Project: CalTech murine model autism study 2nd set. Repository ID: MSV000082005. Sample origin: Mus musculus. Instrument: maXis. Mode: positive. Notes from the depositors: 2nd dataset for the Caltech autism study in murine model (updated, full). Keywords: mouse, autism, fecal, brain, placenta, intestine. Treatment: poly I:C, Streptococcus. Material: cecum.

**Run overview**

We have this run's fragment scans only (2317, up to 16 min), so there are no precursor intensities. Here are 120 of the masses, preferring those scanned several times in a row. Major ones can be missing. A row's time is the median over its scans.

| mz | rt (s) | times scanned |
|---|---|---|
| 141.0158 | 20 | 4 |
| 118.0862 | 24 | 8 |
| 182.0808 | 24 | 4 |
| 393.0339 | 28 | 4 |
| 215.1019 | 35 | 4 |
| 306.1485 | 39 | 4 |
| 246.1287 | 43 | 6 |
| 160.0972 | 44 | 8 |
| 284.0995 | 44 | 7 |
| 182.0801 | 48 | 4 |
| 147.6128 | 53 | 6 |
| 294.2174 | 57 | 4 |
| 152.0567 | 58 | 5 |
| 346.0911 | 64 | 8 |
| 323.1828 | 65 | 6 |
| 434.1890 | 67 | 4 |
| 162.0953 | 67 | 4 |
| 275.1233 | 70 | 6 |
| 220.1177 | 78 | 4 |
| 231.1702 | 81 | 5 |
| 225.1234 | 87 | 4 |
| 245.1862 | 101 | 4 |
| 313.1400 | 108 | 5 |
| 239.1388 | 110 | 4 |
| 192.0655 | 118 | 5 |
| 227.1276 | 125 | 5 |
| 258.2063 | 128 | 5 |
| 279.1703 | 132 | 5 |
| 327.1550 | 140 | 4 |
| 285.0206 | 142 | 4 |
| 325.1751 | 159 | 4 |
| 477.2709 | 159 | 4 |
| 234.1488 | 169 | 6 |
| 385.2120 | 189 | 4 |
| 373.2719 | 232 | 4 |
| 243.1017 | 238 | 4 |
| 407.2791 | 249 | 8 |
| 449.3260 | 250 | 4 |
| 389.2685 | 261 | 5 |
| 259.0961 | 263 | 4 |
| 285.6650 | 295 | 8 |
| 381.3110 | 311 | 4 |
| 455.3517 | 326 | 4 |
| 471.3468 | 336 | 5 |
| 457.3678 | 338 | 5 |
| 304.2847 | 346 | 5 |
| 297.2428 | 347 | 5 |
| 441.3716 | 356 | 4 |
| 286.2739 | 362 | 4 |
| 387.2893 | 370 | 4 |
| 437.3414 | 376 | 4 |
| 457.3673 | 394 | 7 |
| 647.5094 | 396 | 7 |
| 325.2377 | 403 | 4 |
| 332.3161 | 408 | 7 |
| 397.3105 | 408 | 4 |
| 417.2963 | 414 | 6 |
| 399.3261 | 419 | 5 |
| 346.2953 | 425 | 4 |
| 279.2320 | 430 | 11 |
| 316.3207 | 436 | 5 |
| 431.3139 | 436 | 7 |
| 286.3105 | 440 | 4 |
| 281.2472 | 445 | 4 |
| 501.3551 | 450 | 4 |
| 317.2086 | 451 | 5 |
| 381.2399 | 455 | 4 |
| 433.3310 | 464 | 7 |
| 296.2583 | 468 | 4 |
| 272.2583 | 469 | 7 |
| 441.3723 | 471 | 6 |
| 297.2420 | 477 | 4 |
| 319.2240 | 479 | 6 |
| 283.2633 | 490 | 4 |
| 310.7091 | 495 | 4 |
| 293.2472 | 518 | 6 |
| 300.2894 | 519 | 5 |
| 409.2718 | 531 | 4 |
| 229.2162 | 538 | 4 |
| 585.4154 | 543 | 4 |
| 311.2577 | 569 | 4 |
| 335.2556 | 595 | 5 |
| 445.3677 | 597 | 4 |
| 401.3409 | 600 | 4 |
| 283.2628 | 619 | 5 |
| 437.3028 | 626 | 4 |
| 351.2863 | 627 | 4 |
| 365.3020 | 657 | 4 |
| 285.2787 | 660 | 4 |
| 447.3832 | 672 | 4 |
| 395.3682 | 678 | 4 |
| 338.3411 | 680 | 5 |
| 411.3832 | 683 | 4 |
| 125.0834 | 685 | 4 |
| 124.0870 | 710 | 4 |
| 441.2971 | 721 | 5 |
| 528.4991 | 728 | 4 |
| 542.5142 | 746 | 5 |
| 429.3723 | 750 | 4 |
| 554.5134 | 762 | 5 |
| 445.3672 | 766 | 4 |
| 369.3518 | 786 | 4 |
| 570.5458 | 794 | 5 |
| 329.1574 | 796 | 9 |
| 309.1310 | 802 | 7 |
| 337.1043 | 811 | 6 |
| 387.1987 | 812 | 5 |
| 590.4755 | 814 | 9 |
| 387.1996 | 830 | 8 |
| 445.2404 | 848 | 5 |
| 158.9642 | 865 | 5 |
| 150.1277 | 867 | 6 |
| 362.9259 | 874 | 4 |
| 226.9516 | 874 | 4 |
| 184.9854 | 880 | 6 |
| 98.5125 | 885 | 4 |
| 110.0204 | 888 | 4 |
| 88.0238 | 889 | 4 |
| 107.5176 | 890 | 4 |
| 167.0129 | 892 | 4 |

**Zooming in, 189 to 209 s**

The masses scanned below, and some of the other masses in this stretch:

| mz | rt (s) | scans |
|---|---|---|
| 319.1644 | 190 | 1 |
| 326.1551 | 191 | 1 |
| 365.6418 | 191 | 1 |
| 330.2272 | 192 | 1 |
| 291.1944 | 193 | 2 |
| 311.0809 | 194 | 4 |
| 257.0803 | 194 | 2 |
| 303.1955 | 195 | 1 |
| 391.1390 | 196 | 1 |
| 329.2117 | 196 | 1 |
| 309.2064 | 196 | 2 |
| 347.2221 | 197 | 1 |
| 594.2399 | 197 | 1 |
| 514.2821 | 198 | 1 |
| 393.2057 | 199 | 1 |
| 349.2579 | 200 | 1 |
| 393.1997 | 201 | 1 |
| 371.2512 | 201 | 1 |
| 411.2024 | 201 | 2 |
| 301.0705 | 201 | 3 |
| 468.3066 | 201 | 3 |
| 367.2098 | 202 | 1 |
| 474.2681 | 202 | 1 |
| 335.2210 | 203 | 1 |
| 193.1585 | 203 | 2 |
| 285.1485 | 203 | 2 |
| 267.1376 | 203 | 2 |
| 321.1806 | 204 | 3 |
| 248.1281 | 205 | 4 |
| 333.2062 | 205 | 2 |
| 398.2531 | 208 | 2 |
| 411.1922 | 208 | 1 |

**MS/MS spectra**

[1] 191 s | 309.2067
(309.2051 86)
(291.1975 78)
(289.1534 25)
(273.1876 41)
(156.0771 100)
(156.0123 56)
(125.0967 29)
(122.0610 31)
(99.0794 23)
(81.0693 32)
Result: Composition C18H29O4+; not identified further.

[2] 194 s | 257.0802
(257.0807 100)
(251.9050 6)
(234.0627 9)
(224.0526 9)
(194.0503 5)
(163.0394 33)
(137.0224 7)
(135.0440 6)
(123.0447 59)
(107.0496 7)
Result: Tentatively Dihydrodaidzein, O=C1c2ccc(O)cc2OCC1c1ccc(O)cc1 or a related isomer (C15H12O4, [M+H]+).
Ranked candidates for C15H12O4 [M+H]+: Dihydrodaidzein, O=C1c2ccc(O)cc2OCC1c1ccc(O)cc1 (0.43); 6-hydroxy-3-(4-hydroxyphenyl)-2,3-dihydrochromen-4-one, O=C1c2cc(O)ccc2OCC1c1ccc(O)cc1 (0.04); none of these (0.53)

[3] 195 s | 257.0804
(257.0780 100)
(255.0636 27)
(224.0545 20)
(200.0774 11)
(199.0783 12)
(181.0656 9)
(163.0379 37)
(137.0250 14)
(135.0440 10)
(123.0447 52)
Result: Fragments with one fitting formula: 123.0447 C7H7O2+. Tentative formulas, best first: C15H13O4+ 0.86; C10H14ClN4O2+ 0.13. If right, neutral C15H12O4, [M+H]+.

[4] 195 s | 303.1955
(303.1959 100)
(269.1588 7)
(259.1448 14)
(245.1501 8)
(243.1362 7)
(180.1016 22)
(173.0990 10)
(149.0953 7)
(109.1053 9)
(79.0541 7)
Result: Fragments with one fitting formula: 79.0541 C6H7+.

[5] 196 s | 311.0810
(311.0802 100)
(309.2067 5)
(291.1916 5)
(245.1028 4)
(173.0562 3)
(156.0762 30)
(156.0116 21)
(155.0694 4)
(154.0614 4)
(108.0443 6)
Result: Likely Sulfadimethoxine, COc1cc(NS(=O)(=O)c2ccc(N)cc2)nc(OC)n1 (C12H14N4O4S, [M+H]+). A better scan would help confirm this.
Ranked candidates for C12H14N4O4S [M+H]+: Sulfadimethoxine, COc1cc(NS(=O)(=O)c2ccc(N)cc2)nc(OC)n1 (0.72); sulphamoprine, COc1cc(OC)nc(NS(=O)(=O)c2ccc(N)cc2)n1 (0.13); Sulfadoxine, COc1ncnc(NS(=O)(=O)c2ccc(N)cc2)c1OC (0.03); none of these (0.12)

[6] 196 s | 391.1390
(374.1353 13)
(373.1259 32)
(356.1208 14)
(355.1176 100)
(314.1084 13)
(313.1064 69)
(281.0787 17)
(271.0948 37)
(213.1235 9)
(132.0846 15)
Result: Neutral losses: H2O to 373.1259, 2 H2O to 355.1176. C20H23O8+; most likely C20H22O8 as [M+H]+. No structure assigned.
Ranked candidates for C20H22O8 [M+H]+: COc1cc(CCC(=O)O)cc(-c2cc(CCC(=O)O)cc(OC)c2O)c1O (0.30); COc1ccc(-c2c(CCC(=O)O)cc(OC)c(OC)c2OC)c(C(=O)O)c1 (0.04); none of these (0.66)

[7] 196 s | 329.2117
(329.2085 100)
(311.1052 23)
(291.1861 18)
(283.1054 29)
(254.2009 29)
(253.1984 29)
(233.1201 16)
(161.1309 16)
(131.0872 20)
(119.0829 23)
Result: Ion formula probably C21H29O3+.

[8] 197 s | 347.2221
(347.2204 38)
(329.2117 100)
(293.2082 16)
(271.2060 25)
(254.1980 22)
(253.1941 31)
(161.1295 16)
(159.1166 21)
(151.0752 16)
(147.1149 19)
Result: Composition C21H31O4+; not identified further.

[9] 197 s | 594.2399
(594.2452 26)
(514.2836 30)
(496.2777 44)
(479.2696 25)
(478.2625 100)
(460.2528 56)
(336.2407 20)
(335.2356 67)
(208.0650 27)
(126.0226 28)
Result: Neutral losses: SO3 to 514.2836. C26H44NO10S2+; most likely C26H43NO10S2 as [M+H]+. No structure assigned.
Ranked candidates for C26H43NO10S2 [M+H]+: CC(CCC(=O)NCCS(=O)(=O)O)C1CCC2C3C(=O)CC4CC(OS(=O)(=O)O)CCC4(C)C3CC(O)C12C (in silico) (0.04); CC(CCC(=O)NCCS(=O)(=O)O)C1CCC2C3C(OS(=O)(=O)O)CC4CC(=O)CCC4(C)C3CC(O)C12C (in silico) (0.03); CC(CCC(=O)NCCS(=O)(=O)O)C1CCC2C3C(O)CC4CC(=O)CCC4(C)C3CC(OS(=O)(=O)O)C12C (in silico) (0.03); none of these (0.90)

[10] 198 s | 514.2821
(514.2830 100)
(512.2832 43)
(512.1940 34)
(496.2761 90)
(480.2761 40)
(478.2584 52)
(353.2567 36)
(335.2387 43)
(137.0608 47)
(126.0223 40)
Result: Neutral losses: 2 H2O to 478.2584. Composition C26H44NO7S+; not identified further. Likely class: Steroids and steroid derivatives. A better scan would help confirm this.
Ranked candidates for C26H43NO7S [M+H]+: 7-oxo-taurodeoxycholate, CC(CCC(=O)NCCS(=O)(=O)O)C1CCC2C3C(=O)CC4CC(O)CCC4(C)C3CC(O)C12C (0.31); none of these (0.69)

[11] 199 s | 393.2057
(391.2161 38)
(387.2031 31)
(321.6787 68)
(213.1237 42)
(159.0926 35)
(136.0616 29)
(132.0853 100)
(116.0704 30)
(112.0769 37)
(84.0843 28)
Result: Fragments with one fitting formula: 116.0704 C5H10NO2+, 112.0769 C6H10NO+.

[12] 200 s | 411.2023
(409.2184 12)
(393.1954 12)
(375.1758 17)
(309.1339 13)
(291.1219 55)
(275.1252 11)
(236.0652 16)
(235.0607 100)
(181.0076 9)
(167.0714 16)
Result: Ion formula probably C21H31O8+.

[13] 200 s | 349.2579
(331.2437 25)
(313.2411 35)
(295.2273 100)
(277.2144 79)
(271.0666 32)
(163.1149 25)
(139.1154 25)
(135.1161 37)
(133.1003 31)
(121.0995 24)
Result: Neutral losses: 3 H2O to 295.2273. C18H37O6+; most likely C18H36O6 as [M+H]+. No structure assigned.

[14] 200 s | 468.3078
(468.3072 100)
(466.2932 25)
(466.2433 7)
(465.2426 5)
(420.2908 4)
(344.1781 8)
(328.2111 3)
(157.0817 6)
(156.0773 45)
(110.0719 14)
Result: Ion formula probably C24H42N3O6+.

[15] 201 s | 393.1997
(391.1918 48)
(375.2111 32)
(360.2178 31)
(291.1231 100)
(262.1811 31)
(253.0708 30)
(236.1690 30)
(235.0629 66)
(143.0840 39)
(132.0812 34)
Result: Fragments with one fitting formula: 132.0812 C9H10N+.

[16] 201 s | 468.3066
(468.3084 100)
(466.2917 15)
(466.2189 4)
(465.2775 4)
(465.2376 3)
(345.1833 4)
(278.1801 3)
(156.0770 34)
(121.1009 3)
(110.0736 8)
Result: Ion formula probably C22H47NO7P+. A better scan would help confirm this.

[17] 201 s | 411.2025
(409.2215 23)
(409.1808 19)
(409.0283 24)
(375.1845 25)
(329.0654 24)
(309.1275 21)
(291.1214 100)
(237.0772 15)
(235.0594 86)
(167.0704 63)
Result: Ion formula probably C21H31O8+.

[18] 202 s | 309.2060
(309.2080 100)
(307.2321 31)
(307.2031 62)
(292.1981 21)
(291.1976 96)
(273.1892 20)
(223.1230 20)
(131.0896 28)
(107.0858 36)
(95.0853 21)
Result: Ion formula probably C18H29O4+. Much of the strong signal is not assigned to this ion.

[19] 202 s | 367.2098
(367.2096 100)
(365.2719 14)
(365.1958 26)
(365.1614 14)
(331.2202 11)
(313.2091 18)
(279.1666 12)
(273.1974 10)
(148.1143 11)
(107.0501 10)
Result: Fragments with one fitting formula: 107.0501 C7H7O+.

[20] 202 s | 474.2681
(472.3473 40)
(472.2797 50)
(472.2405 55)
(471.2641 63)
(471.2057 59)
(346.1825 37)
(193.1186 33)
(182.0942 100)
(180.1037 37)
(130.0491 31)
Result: No annotation.

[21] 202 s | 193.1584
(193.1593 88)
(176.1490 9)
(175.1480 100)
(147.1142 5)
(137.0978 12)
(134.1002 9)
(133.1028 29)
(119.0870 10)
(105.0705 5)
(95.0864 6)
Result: Neutral losses: H2O to 175.1480. C13H21O+; most likely C13H20O as [M+H]+. No structure assigned. A better scan would help confirm this.
Ranked candidates for C13H20O [M+H]+: beta-ionone, CC(=O)C=CC1=C(C)CCCC1(C)C (0.35); Cycloionone, CC1=CC=C2C(C)(C)CCCC2(C)O1 (0.07); Edulan II, CC1CC=C2C(C)(C)CC=CC2(C)O1 (0.05); none of these (0.53)

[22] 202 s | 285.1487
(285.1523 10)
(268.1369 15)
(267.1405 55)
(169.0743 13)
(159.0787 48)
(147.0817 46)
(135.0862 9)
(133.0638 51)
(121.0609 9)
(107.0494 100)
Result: Composition C18H21O3+; not identified further. A better scan would help confirm this.

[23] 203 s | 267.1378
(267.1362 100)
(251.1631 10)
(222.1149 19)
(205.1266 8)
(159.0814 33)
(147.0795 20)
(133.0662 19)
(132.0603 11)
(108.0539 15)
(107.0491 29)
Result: Composition C18H19O2+; not identified further.

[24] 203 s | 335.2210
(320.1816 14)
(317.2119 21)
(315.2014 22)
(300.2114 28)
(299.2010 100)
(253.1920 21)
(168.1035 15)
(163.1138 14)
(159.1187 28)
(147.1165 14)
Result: Neutral losses: 2 H2O to 299.2010. C20H31O4+; most likely C20H30O4 as [M+H]+. No structure assigned.

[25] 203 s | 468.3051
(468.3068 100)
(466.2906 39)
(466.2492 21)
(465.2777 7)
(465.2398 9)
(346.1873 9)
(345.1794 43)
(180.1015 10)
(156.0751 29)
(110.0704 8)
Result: No confident match or formula.

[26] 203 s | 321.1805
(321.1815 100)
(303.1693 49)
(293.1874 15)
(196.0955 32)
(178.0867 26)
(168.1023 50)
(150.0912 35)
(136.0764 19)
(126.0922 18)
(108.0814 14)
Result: C17H25N2O4+; most likely C17H24N2O4 as [M+H]+. No structure assigned.

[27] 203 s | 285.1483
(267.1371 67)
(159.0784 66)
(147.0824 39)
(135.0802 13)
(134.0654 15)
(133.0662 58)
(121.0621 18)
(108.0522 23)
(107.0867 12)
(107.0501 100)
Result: Neutral losses: H2O to 267.1371. Composition C18H21O3+; not identified further.

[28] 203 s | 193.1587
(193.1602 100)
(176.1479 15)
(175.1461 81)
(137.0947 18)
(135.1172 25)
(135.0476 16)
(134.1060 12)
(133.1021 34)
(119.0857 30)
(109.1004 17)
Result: Neutral losses: C4H8 to 137.0947. C13H21O+; most likely C13H20O as [M+H]+. No structure assigned.

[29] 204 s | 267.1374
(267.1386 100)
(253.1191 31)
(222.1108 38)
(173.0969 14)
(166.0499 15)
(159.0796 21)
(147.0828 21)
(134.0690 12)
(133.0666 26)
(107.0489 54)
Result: Ion formula probably C18H19O2+.

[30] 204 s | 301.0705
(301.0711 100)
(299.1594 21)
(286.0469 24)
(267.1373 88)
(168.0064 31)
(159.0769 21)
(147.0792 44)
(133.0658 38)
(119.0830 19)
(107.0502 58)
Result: Ion formula probably C16H13O6+. Much of the strong signal is not assigned to this ion.

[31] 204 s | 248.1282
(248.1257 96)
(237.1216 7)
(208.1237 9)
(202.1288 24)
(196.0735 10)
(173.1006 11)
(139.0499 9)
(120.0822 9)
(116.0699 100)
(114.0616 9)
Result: Fragments with one fitting formula: 116.0699 C5H10NO2+. Tentative formulas, best first: C14H18NO3+ 0.29.

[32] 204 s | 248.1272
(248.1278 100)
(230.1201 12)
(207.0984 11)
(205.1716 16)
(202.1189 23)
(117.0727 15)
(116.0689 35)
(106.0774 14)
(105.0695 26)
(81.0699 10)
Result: Ion formula probably C14H18NO3+.

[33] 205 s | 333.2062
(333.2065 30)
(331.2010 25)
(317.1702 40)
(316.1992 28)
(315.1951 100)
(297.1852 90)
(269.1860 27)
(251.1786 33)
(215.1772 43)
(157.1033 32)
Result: Neutral losses: H2O to 315.1951, 2 H2O to 297.1852. C20H29O4+; most likely C20H28O4 as [M+H]+. No structure assigned.

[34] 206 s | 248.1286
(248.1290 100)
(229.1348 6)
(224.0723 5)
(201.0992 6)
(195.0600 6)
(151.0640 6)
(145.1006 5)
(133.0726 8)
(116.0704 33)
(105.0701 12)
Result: C14H18NO3+; most likely C14H17NO3 as [M+H]+. No structure assigned.

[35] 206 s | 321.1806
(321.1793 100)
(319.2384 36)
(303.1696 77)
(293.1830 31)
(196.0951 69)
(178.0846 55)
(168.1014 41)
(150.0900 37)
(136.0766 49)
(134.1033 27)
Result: Neutral losses: H2O to 303.1696. Composition C17H25N2O4+; not identified further. A better scan would help confirm this.

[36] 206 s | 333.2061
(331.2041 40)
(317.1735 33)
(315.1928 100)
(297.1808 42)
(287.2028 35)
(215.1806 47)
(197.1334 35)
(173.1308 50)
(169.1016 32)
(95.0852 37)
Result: C20H29O4+; most likely C20H28O4 as [M+H]+. No structure assigned.

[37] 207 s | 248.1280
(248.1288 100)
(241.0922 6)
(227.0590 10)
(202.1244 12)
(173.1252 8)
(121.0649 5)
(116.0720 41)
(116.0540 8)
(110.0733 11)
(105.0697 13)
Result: Composition C14H18NO3+; not identified further.

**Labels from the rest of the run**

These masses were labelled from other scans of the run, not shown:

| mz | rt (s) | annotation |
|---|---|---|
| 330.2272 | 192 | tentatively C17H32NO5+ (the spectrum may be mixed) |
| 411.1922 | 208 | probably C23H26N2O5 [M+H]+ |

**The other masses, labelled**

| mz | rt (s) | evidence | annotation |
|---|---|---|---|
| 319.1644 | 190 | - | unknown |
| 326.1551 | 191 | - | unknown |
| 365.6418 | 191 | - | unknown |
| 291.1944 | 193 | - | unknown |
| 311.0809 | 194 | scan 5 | likely Sulfadimethoxine, C12H14N4O4S [M+H]+, often an added standard |
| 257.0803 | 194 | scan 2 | tentatively Dihydrodaidzein or an isomer, C15H12O4 [M+H]+ |
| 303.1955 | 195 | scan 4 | unknown |
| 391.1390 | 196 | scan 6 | probably C20H22O8 [M+H]+ |
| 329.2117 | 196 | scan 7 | tentatively C21H29O3+ |
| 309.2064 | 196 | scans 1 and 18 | probably C18H29O4+ |
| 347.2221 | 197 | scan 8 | C21H31O4+ |
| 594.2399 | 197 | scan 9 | probably C26H43NO10S2 [M+H]+ |
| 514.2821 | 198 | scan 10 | probably C26H44NO7S+ |
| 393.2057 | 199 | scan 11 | unknown |
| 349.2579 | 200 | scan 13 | probably C18H36O6 [M+H]+ |
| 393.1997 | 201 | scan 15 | unknown |
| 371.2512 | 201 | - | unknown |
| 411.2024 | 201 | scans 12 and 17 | tentatively C21H31O8+ |
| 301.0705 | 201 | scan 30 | tentatively C16H13O6+ (the spectrum may be mixed) |
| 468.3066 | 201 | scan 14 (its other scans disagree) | tentatively C24H42N3O6+ |
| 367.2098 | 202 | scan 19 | unknown |
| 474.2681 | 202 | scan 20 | unknown |
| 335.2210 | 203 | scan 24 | probably C20H30O4 [M+H]+ |
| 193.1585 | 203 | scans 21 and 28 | probably C13H20O [M+H]+ |
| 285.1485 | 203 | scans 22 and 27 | probably C18H21O3+ |
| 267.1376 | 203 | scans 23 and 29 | probably C18H19O2+ |
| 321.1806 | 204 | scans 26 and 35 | probably C17H24N2O4 [M+H]+ |
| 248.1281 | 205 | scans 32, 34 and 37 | probably C14H17NO3 [M+H]+ |
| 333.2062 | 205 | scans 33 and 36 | probably C20H28O4 [M+H]+ |
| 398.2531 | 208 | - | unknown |